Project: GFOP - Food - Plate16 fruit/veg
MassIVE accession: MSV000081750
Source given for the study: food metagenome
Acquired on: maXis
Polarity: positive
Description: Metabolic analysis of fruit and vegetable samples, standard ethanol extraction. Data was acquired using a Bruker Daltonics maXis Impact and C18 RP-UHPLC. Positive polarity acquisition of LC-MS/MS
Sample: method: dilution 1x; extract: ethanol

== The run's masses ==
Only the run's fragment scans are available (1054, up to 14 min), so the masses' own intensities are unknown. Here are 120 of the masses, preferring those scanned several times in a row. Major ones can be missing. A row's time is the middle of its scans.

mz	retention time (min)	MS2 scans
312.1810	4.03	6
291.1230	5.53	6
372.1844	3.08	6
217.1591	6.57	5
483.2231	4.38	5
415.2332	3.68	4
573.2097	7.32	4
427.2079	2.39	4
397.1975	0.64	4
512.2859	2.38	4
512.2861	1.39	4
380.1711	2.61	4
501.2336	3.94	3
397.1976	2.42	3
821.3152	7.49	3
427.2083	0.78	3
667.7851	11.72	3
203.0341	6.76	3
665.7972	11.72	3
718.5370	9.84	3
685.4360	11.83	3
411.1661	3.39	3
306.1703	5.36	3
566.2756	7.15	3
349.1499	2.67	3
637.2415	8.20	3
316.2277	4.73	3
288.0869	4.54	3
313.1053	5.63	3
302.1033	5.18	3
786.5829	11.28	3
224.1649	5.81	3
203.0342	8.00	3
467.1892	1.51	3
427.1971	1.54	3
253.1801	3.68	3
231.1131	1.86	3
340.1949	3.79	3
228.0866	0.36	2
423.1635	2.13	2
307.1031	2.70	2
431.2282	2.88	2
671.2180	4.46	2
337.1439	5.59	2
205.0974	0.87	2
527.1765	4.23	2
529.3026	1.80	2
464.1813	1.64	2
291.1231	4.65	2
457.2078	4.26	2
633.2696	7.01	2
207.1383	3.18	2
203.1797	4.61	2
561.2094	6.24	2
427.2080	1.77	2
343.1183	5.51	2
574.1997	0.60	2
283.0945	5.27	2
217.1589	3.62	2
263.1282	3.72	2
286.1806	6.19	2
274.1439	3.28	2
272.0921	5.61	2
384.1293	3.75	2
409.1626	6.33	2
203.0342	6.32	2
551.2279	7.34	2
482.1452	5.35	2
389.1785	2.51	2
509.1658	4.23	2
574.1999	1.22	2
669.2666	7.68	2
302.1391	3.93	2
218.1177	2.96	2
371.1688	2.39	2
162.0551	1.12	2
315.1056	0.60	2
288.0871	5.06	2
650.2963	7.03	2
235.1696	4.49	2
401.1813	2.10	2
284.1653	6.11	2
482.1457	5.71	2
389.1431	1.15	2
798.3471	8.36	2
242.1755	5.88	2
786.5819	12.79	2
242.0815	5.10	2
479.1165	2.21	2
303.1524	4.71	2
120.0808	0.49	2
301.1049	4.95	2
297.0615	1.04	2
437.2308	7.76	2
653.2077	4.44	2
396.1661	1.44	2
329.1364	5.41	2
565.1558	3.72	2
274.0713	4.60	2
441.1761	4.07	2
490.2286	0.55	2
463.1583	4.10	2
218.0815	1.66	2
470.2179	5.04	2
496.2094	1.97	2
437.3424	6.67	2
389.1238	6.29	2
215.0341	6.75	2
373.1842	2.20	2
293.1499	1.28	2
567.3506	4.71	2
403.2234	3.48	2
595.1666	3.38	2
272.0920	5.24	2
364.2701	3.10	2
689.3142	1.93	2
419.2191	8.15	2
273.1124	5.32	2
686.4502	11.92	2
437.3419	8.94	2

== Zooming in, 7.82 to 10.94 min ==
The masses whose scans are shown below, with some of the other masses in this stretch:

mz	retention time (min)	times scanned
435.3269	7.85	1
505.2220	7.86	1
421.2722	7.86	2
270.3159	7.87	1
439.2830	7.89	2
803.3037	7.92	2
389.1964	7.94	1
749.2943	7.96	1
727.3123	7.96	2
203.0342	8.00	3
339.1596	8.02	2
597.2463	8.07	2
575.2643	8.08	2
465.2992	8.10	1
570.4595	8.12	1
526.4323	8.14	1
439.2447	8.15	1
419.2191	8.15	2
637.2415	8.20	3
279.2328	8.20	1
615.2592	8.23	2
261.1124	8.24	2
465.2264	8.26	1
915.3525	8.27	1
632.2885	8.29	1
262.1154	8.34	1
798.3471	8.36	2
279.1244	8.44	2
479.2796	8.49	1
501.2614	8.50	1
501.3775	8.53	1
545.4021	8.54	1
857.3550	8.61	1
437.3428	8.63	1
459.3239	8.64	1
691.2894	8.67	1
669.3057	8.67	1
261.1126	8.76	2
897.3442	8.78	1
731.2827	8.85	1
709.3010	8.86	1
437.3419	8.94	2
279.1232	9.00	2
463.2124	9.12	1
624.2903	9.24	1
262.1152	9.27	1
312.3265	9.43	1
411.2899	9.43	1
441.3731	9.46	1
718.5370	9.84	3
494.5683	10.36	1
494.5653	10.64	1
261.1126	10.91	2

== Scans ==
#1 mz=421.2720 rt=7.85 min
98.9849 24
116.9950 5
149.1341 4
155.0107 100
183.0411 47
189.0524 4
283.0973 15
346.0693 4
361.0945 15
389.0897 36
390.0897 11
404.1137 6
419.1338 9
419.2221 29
Ion formula C21H42O6P+; adduct and structure open. Another ion of the same compound would help confirm this. Estimated probability 0.95.
Annotated peaks: 98.9849 H4O4P+ | 155.0107 C3H8O5P+ | 183.0411 C5H12O5P+ | 189.0524 C4H14O6P+

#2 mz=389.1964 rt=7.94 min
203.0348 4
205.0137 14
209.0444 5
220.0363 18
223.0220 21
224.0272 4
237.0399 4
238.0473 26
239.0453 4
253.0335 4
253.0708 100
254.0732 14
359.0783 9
Likely formula C22H28O6 ([M+H]+, ion C22H29O6+). Estimated probability 0.95.
Annotated peaks: 209.0444 C10H9O5+ | 220.0363 C11H8O5+• | 237.0399 C11H9O6+ | 238.0473 C11H10O6+• | 253.0708 C12H13O6+

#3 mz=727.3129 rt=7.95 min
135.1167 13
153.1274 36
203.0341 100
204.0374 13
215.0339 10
Ion formula C42H47O11+; adduct and structure open. Estimated probability 0.93. Class: Coumarins and derivatives.
Annotated peaks: 135.1167 C10H15+ | 153.1274 C10H17O+ | 203.0341 C11H7O4+ | 215.0339 C12H7O4+

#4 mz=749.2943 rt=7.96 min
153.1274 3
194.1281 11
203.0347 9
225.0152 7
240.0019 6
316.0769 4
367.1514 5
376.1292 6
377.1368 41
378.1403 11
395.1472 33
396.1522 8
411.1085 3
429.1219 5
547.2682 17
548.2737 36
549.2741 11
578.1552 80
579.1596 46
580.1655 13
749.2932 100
[M+Na]+ of C42H46O11; a weak lead is CC(=CCOc1c2c(cc3occc13)OC1(C=C2)OC(CCC(C)=CCOc2c3ccoc3cc3oc(=O)ccc23)C(C)(C)O1)CCC(O)C(C)(C)O or something close to it. Estimated probability 0.51. Class: Coumarins and derivatives.
Structure candidates for C42H46O11 [M+Na]+, most likely first: CC(=CCOc1c2c(cc3occc13)OC1(C=C2)OC(CCC(C)=CCOc2c3ccoc3cc3oc(=O)ccc23)C(C)(C)O1)CCC(O)C(C)(C)O 0.37 | Paradisin A, CC(=CCOc1c2ccoc2cc2oc(=O)ccc12)CCC(OC(C)(C)C(O)CCC(C)=CCOc1c2ccoc2cc2oc(=O)ccc12)C(C)(C)O 0.19 | CC(=CCOc1c2c(cc3ccoc13)OC1(C=C2)OC(CCC(C)=CCOc2c3ccoc3cc3oc(=O)ccc23)C(C)(C)O1)CCC(O)C(C)(C)O 0.04 | something else 0.40
Annotated peaks: 153.1274 C10H17O+ | 203.0347 C11H7O4+ | 225.0152 C11H6NaO4+ | 367.1514 C20H24NaO5+ | 411.1085 C22H19O8+ | 578.1552 C32H27NaO9+• | 749.2932 C42H46NaO11+ precursor

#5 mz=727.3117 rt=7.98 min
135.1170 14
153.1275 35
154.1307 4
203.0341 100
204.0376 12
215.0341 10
Comes out with scan 4, and the two masses fit one molecule, C42H46O11, as [M+Na]+ there and [M+H]+ here. The ion is then C42H47O11+.
Annotated peaks: 135.1170 C10H15+ | 153.1275 C10H17O+ | 203.0341 C11H7O4+ | 215.0341 C12H7O4+

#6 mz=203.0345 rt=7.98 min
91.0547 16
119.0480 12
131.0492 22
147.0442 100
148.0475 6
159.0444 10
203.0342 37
Ion formula C11H7O4+; adduct and structure open. Estimated probability 1.00.
Annotated peaks: 131.0492 C9H7O+ loss of C2O3 | 147.0442 C9H7O2+ loss of C2O2 | 159.0444 C10H7O2+ loss of CO2 | 203.0342 C11H7O4+ precursor

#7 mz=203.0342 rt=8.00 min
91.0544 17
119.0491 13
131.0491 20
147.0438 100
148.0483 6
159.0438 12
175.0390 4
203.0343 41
Ion formula C11H7O4+; adduct and structure open. Estimated probability 1.00. Class: Coumarins and derivatives.
Annotated peaks: 119.0491 C8H7O+ loss of C3O3 | 131.0491 C9H7O+ loss of C2O3 | 147.0438 C9H7O2+ loss of C2O2 | 159.0438 C10H7O2+ loss of CO2 | 175.0390 C10H7O3+ loss of CO | 203.0343 C11H7O4+ precursor

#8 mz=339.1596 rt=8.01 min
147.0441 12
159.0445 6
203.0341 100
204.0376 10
Ion formula C21H23O4+; adduct and structure open. Estimated probability 1.00.
Annotated peaks: 147.0441 C9H7O2+ | 159.0445 C10H7O2+ | 203.0341 C11H7O4+

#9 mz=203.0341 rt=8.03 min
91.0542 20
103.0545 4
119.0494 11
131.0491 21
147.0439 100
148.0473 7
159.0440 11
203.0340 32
Ion formula C11H7O4+; adduct and structure open. Estimated probability 1.00. Class: Coumarins and derivatives.
Annotated peaks: 103.0545 C8H7+ loss of C3O4 | 119.0494 C8H7O+ loss of C3O3 | 131.0491 C9H7O+ loss of C2O3 | 147.0439 C9H7O2+ loss of C2O2 | 159.0440 C10H7O2+ loss of CO2 | 203.0340 C11H7O4+ precursor

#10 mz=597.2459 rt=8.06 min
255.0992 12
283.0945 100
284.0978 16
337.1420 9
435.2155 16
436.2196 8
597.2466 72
Likely formula C34H38O8 ([M+Na]+, ion C34H38NaO8+). Estimated probability 0.98. Class: Coumarins and derivatives.
Annotated peaks: 255.0992 C14H16NaO3+ | 283.0945 C15H16NaO4+ | 597.2466 C34H38NaO8+ precursor

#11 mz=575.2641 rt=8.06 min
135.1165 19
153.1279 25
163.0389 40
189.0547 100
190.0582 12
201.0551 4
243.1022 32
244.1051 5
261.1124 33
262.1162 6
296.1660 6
Appears at about the same time as scan 10, and together they fit one molecule, C34H38O8, as [M+Na]+ there and [M+H]+ here. That would make the ion C34H39O8+.
Annotated peaks: 135.1165 C10H15+ | 153.1279 C10H17O+ | 163.0389 C9H7O3+ | 189.0547 C11H9O3+ | 201.0551 C12H9O3+ | 243.1022 C15H15O3+ | 261.1124 C15H17O4+

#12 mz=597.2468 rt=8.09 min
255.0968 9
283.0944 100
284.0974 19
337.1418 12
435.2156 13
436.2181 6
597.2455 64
Likely formula C34H38O8 ([M+Na]+, ion C34H38NaO8+). Estimated probability 0.98. Class: Coumarins and derivatives.
Annotated peaks: 283.0944 C15H16NaO4+ | 337.1418 C19H22NaO4+ | 597.2455 C34H38NaO8+ precursor

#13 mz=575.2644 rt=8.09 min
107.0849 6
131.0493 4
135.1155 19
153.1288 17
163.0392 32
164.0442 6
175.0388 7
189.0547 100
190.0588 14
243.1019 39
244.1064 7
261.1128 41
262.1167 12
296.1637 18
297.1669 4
Comes out with scan 10, and the two masses fit one molecule, C34H38O8, as [M+Na]+ there and [M+H]+ here. That would make the ion C34H39O8+.
Annotated peaks: 107.0849 C8H11+ | 131.0493 C9H7O+ | 163.0392 C9H7O3+ | 175.0388 C10H7O3+ | 189.0547 C11H9O3+ | 243.1019 C15H15O3+ | 261.1128 C15H17O4+

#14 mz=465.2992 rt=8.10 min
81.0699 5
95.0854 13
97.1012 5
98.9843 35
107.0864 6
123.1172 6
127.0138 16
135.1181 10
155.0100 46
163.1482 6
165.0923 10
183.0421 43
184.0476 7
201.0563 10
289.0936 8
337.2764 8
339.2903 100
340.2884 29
Likely formula C23H45O7P ([M+H]+, ion C23H46O7P+). Estimated probability 0.95. Class: Glycerophospholipids.
Structure candidates for C23H45O7P [M+H]+, most likely first: CCCCCCCCC=CCCCCCCCC(=O)OCC(O)COP(=O)(O)OCC 0.48 | CCCCCCCCC=CCCCCCCCC(=O)OCC(O)COP(=O)(OC)OC 0.19 | something else 0.33
Annotated peaks: 81.0699 C6H9+ | 95.0854 C7H11+ | 97.1012 C7H13+ | 98.9843 H4O4P+ | 107.0864 C8H11+ | 123.1172 C9H15+ | 155.0100 C3H8O5P+ | 163.1482 C12H19+ | 183.0421 C5H12O5P+ | 339.2903 C21H39O3+

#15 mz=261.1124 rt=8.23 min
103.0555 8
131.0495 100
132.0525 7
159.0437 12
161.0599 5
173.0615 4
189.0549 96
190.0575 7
Ion formula C15H17O4+; adduct and structure open. Estimated probability 1.00. Class: Coumarins and derivatives.
Annotated peaks: 131.0495 C9H7O+ | 159.0437 C10H7O2+ | 161.0599 C10H9O2+ | 189.0549 C11H9O3+ loss of C4H8O

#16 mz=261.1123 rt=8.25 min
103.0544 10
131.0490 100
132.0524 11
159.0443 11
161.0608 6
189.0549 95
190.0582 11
Ion formula C15H17O4+; adduct and structure open. Estimated probability 1.00. Class: Coumarins and derivatives.
Annotated peaks: 103.0544 C8H7+ | 131.0490 C9H7O+ | 159.0443 C10H7O2+ | 189.0549 C11H9O3+ loss of C4H8O

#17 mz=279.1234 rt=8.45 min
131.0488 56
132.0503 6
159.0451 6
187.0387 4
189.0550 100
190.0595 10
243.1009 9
[M+H]+ of Meranzin (C15H18O5); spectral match. c1(CC(O)C(C)(C)O)c(OC)ccc2ccc(=O)oc12.
Annotated peaks: 131.0488 C9H7O+ | 189.0550 C11H9O3+ loss of C4H10O2 | 243.1009 C15H15O3+ loss of 2 H2O

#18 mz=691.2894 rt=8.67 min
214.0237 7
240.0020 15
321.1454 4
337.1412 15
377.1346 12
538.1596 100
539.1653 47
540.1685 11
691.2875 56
[M+Na]+ of C40H44O9; a weak lead is CC(=CCOc1c2c(cc3occc13)OC1(C=C2)OC(CCC(C)=CCOc2ccc3ccc(=O)oc3c2)C(C)(C)O1)CCC1OC1(C)C or something close to it. Estimated probability 0.51.
Structure candidates for C40H44O9 [M+Na]+, most likely first: CC(=CCOc1c2c(cc3occc13)OC1(C=C2)OC(CCC(C)=CCOc2ccc3ccc(=O)oc3c2)C(C)(C)O1)CCC1OC1(C)C 0.30 | CC(=CCOc1ccc2c(c1)OC1(C=C2)OC(CCC(C)=CCOc2c3ccoc3cc3oc(=O)ccc23)C(C)(C)O1)CCC1OC1(C)C 0.14 | CC(=CCOc1coc2cc3c(cc12)C=CC1(O3)OC(CCC(C)=CCOc2ccc3ccc(=O)oc3c2)C(C)(C)O1)CCC1OC1(C)C 0.05 | CC(=CCOc1cccc2c1C=CC1(O2)OC(CCC(C)=CCOc2c3ccoc3cc3oc(=O)ccc23)C(C)(C)O1)CCC1OC1(C)C 0.05 | CC(=CCOC1=CC2(Oc3cc4occc4cc31)OC(CCC(C)=CCOc1ccc3ccc(=O)oc3c1)C(C)(C)O2)CCC1OC1(C)C 0.03 | something else 0.43
Annotated peaks: 321.1454 C19H22NaO3+ | 337.1412 C19H22NaO4+ | 377.1346 C21H22NaO5+ | 538.1596 C30H27NaO8+• | 691.2875 C40H44NaO9+ precursor

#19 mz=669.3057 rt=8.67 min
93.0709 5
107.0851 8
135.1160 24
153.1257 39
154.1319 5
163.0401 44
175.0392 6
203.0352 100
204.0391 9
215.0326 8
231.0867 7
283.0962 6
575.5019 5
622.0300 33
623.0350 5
Appears at about the same time as scan 18, and the two masses fit one molecule, C40H44O9, as [M+Na]+ there and [M+H]+ here. That would make the ion C40H45O9+.

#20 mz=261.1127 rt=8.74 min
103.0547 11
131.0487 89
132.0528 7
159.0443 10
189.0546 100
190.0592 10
Likely formula C15H16O4 ([M+H]+, ion C15H17O4+). Estimated probability 0.74. Class: Coumarins and derivatives.
Structure candidates, most likely first: Meranzin, COc1ccc2ccc(=O)oc2c1CC(O)C(C)(C)O as [M+H-H2O]+ 0.13 | Isomeranzin, COc1ccc2ccc(=O)oc2c1CC(=O)C(C)C as [M+H]+ 0.09 | Meranzin, COc1ccc2ccc(=O)oc2c1CC1OC1(C)C as [M+H]+ 0.08 | something else 0.70
Annotated peaks: 103.0547 C8H7+ | 131.0487 C9H7O+ | 159.0443 C10H7O2+ | 189.0546 C11H9O3+ loss of C4H8O

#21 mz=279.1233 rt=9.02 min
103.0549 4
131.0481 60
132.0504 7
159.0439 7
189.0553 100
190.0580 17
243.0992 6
Ion formula probably C15H19O5+. This spectrum alone may not be enough to confirm it. Estimated probability 0.69.
Structure candidates for C15H18O5 [M+H]+, most likely first: Meranzin, COc1ccc2ccc(=O)oc2c1CC(O)C(C)(C)O 0.54 | something else 0.46
Annotated peaks: 103.0549 C8H7+ | 159.0439 C10H7O2+ | 189.0553 C11H9O3+ loss of C4H10O2

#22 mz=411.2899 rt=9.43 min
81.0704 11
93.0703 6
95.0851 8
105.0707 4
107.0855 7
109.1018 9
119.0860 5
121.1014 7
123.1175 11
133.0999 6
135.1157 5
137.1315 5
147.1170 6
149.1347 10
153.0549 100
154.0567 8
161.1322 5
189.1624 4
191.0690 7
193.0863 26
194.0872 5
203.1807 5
Ion formula probably C27H39O3+. Estimated probability 0.81.
Annotated peaks: 81.0704 C6H9+ | 93.0703 C7H9+ | 95.0851 C7H11+ | 105.0707 C8H9+ | 107.0855 C8H11+ | 109.1018 C8H13+ | 119.0860 C9H11+ | 121.1014 C9H13+ | 123.1175 C9H15+ | 137.1315 C10H17+ | 147.1170 C11H15+ | 153.0549 C8H9O3+ | 161.1322 C12H17+ | 193.0863 C11H13O3+

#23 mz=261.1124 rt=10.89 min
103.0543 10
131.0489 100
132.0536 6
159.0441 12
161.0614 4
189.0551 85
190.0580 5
Likely formula C15H16O4 ([M+H]+, ion C15H17O4+). Estimated probability 0.73. Class: Coumarins and derivatives.
Structure candidates, most likely first: Meranzin, COc1ccc2ccc(=O)oc2c1CC(O)C(C)(C)O as [M+H-H2O]+ 0.13 | Isomeranzin, COc1ccc2ccc(=O)oc2c1CC(=O)C(C)C as [M+H]+ 0.09 | Meranzin, COc1ccc2ccc(=O)oc2c1CC1OC1(C)C as [M+H]+ 0.08 | something else 0.70
Annotated peaks: 103.0543 C8H7+ | 131.0489 C9H7O+ | 159.0441 C10H7O2+ | 189.0551 C11H9O3+ loss of C4H8O

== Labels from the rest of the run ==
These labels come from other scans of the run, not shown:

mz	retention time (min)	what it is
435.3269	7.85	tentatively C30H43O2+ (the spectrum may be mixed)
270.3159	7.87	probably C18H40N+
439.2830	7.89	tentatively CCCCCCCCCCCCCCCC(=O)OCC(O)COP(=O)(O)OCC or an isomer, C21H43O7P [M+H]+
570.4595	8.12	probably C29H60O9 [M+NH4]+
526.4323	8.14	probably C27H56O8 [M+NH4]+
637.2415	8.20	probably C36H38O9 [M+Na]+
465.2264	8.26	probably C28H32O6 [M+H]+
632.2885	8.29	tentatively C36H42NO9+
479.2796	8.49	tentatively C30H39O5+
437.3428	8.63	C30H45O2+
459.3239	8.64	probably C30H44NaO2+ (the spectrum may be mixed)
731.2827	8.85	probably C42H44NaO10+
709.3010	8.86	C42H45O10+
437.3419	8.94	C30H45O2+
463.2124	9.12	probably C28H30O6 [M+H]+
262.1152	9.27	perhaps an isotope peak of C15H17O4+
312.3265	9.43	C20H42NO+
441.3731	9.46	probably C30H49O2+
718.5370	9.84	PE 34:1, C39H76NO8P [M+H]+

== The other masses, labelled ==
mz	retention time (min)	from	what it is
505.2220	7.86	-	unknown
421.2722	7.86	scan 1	probably C21H42O6P+
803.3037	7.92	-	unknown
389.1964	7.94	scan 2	probably C22H28O6 [M+H]+
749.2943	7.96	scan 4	tentatively CC(=CCOc1c2c(cc3occc13)OC1(C=C2)OC(CCC(C)=CCOc2c3ccoc3cc3oc(=O)ccc23)C(C)(C)O1)CCC(O)C(C)(C)O or an isomer, C42H46O11 [M+Na]+
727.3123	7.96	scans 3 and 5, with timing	probably [M+H]+ of the molecule that gives 749.2943 (C42H46O11)
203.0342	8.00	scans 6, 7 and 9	C11H7O4+
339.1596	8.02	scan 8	C21H23O4+
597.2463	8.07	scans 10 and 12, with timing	probably [M+Na]+ of the molecule that gives 575.2643 (C34H38O8)
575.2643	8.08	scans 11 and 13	probably C34H38O8 [M+H]+
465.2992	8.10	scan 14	probably C23H45O7P [M+H]+
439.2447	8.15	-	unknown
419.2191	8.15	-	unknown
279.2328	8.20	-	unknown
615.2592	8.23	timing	probably [M+H]+ of the molecule that gives 637.2415 (C36H38O9)
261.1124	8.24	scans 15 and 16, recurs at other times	C15H17O4+ (perhaps background, or a peak's tail)
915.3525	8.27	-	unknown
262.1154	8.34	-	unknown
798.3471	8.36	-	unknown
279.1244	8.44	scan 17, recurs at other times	putatively Meranzin, C15H18O5 [M+H]+ (perhaps background, or a peak's tail)
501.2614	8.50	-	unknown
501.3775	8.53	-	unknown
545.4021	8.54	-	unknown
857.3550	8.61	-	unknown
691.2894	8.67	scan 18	tentatively CC(=CCOc1c2c(cc3occc13)OC1(C=C2)OC(CCC(C)=CCOc2ccc3ccc(=O)oc3c2)C(C)(C)O1)CCC1OC1(C)C or an isomer, C40H44O9 [M+Na]+
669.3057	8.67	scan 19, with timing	probably [M+H]+ of the molecule that gives 691.2894 (C40H44O9)
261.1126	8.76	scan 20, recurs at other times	probably C15H16O4 [M+H]+ (perhaps background, or a peak's tail)
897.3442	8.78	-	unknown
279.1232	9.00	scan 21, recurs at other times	tentatively C15H19O5+ (perhaps background, or a peak's tail)
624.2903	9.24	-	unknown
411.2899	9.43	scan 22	tentatively C27H39O3+
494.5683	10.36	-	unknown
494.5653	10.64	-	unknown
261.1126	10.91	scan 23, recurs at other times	probably C15H16O4 [M+H]+ (perhaps background, or a peak's tail)

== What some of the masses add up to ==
- At 7.96 min, 2 masses probably come from one molecule, tentatively CC(=CCOc1c2c(cc3occc13)OC1(C=C2)OC(CCC(C)=CCOc2c3ccoc3cc3oc(=O)ccc23)C(C)(C)O1)CCC(O)C(C)(C)O or an isomer (C42H46O11): 749.2943 [M+Na]+ and 727.3123 [M+H]+.
- At 8.08 min, 2 masses probably come from one molecule, C34H38O8: 575.2643 [M+H]+ and 597.2463 [M+Na]+.
- At 8.20 min, 2 masses probably come from one molecule, C36H38O9: 637.2415 [M+Na]+ and 615.2592 [M+H]+.
- At 8.67 min, 2 masses probably come from one molecule, tentatively CC(=CCOc1c2c(cc3occc13)OC1(C=C2)OC(CCC(C)=CCOc2ccc3ccc(=O)oc3c2)C(C)(C)O1)CCC1OC1(C)C or an isomer (C40H44O9): 691.2894 [M+Na]+ and 669.3057 [M+H]+.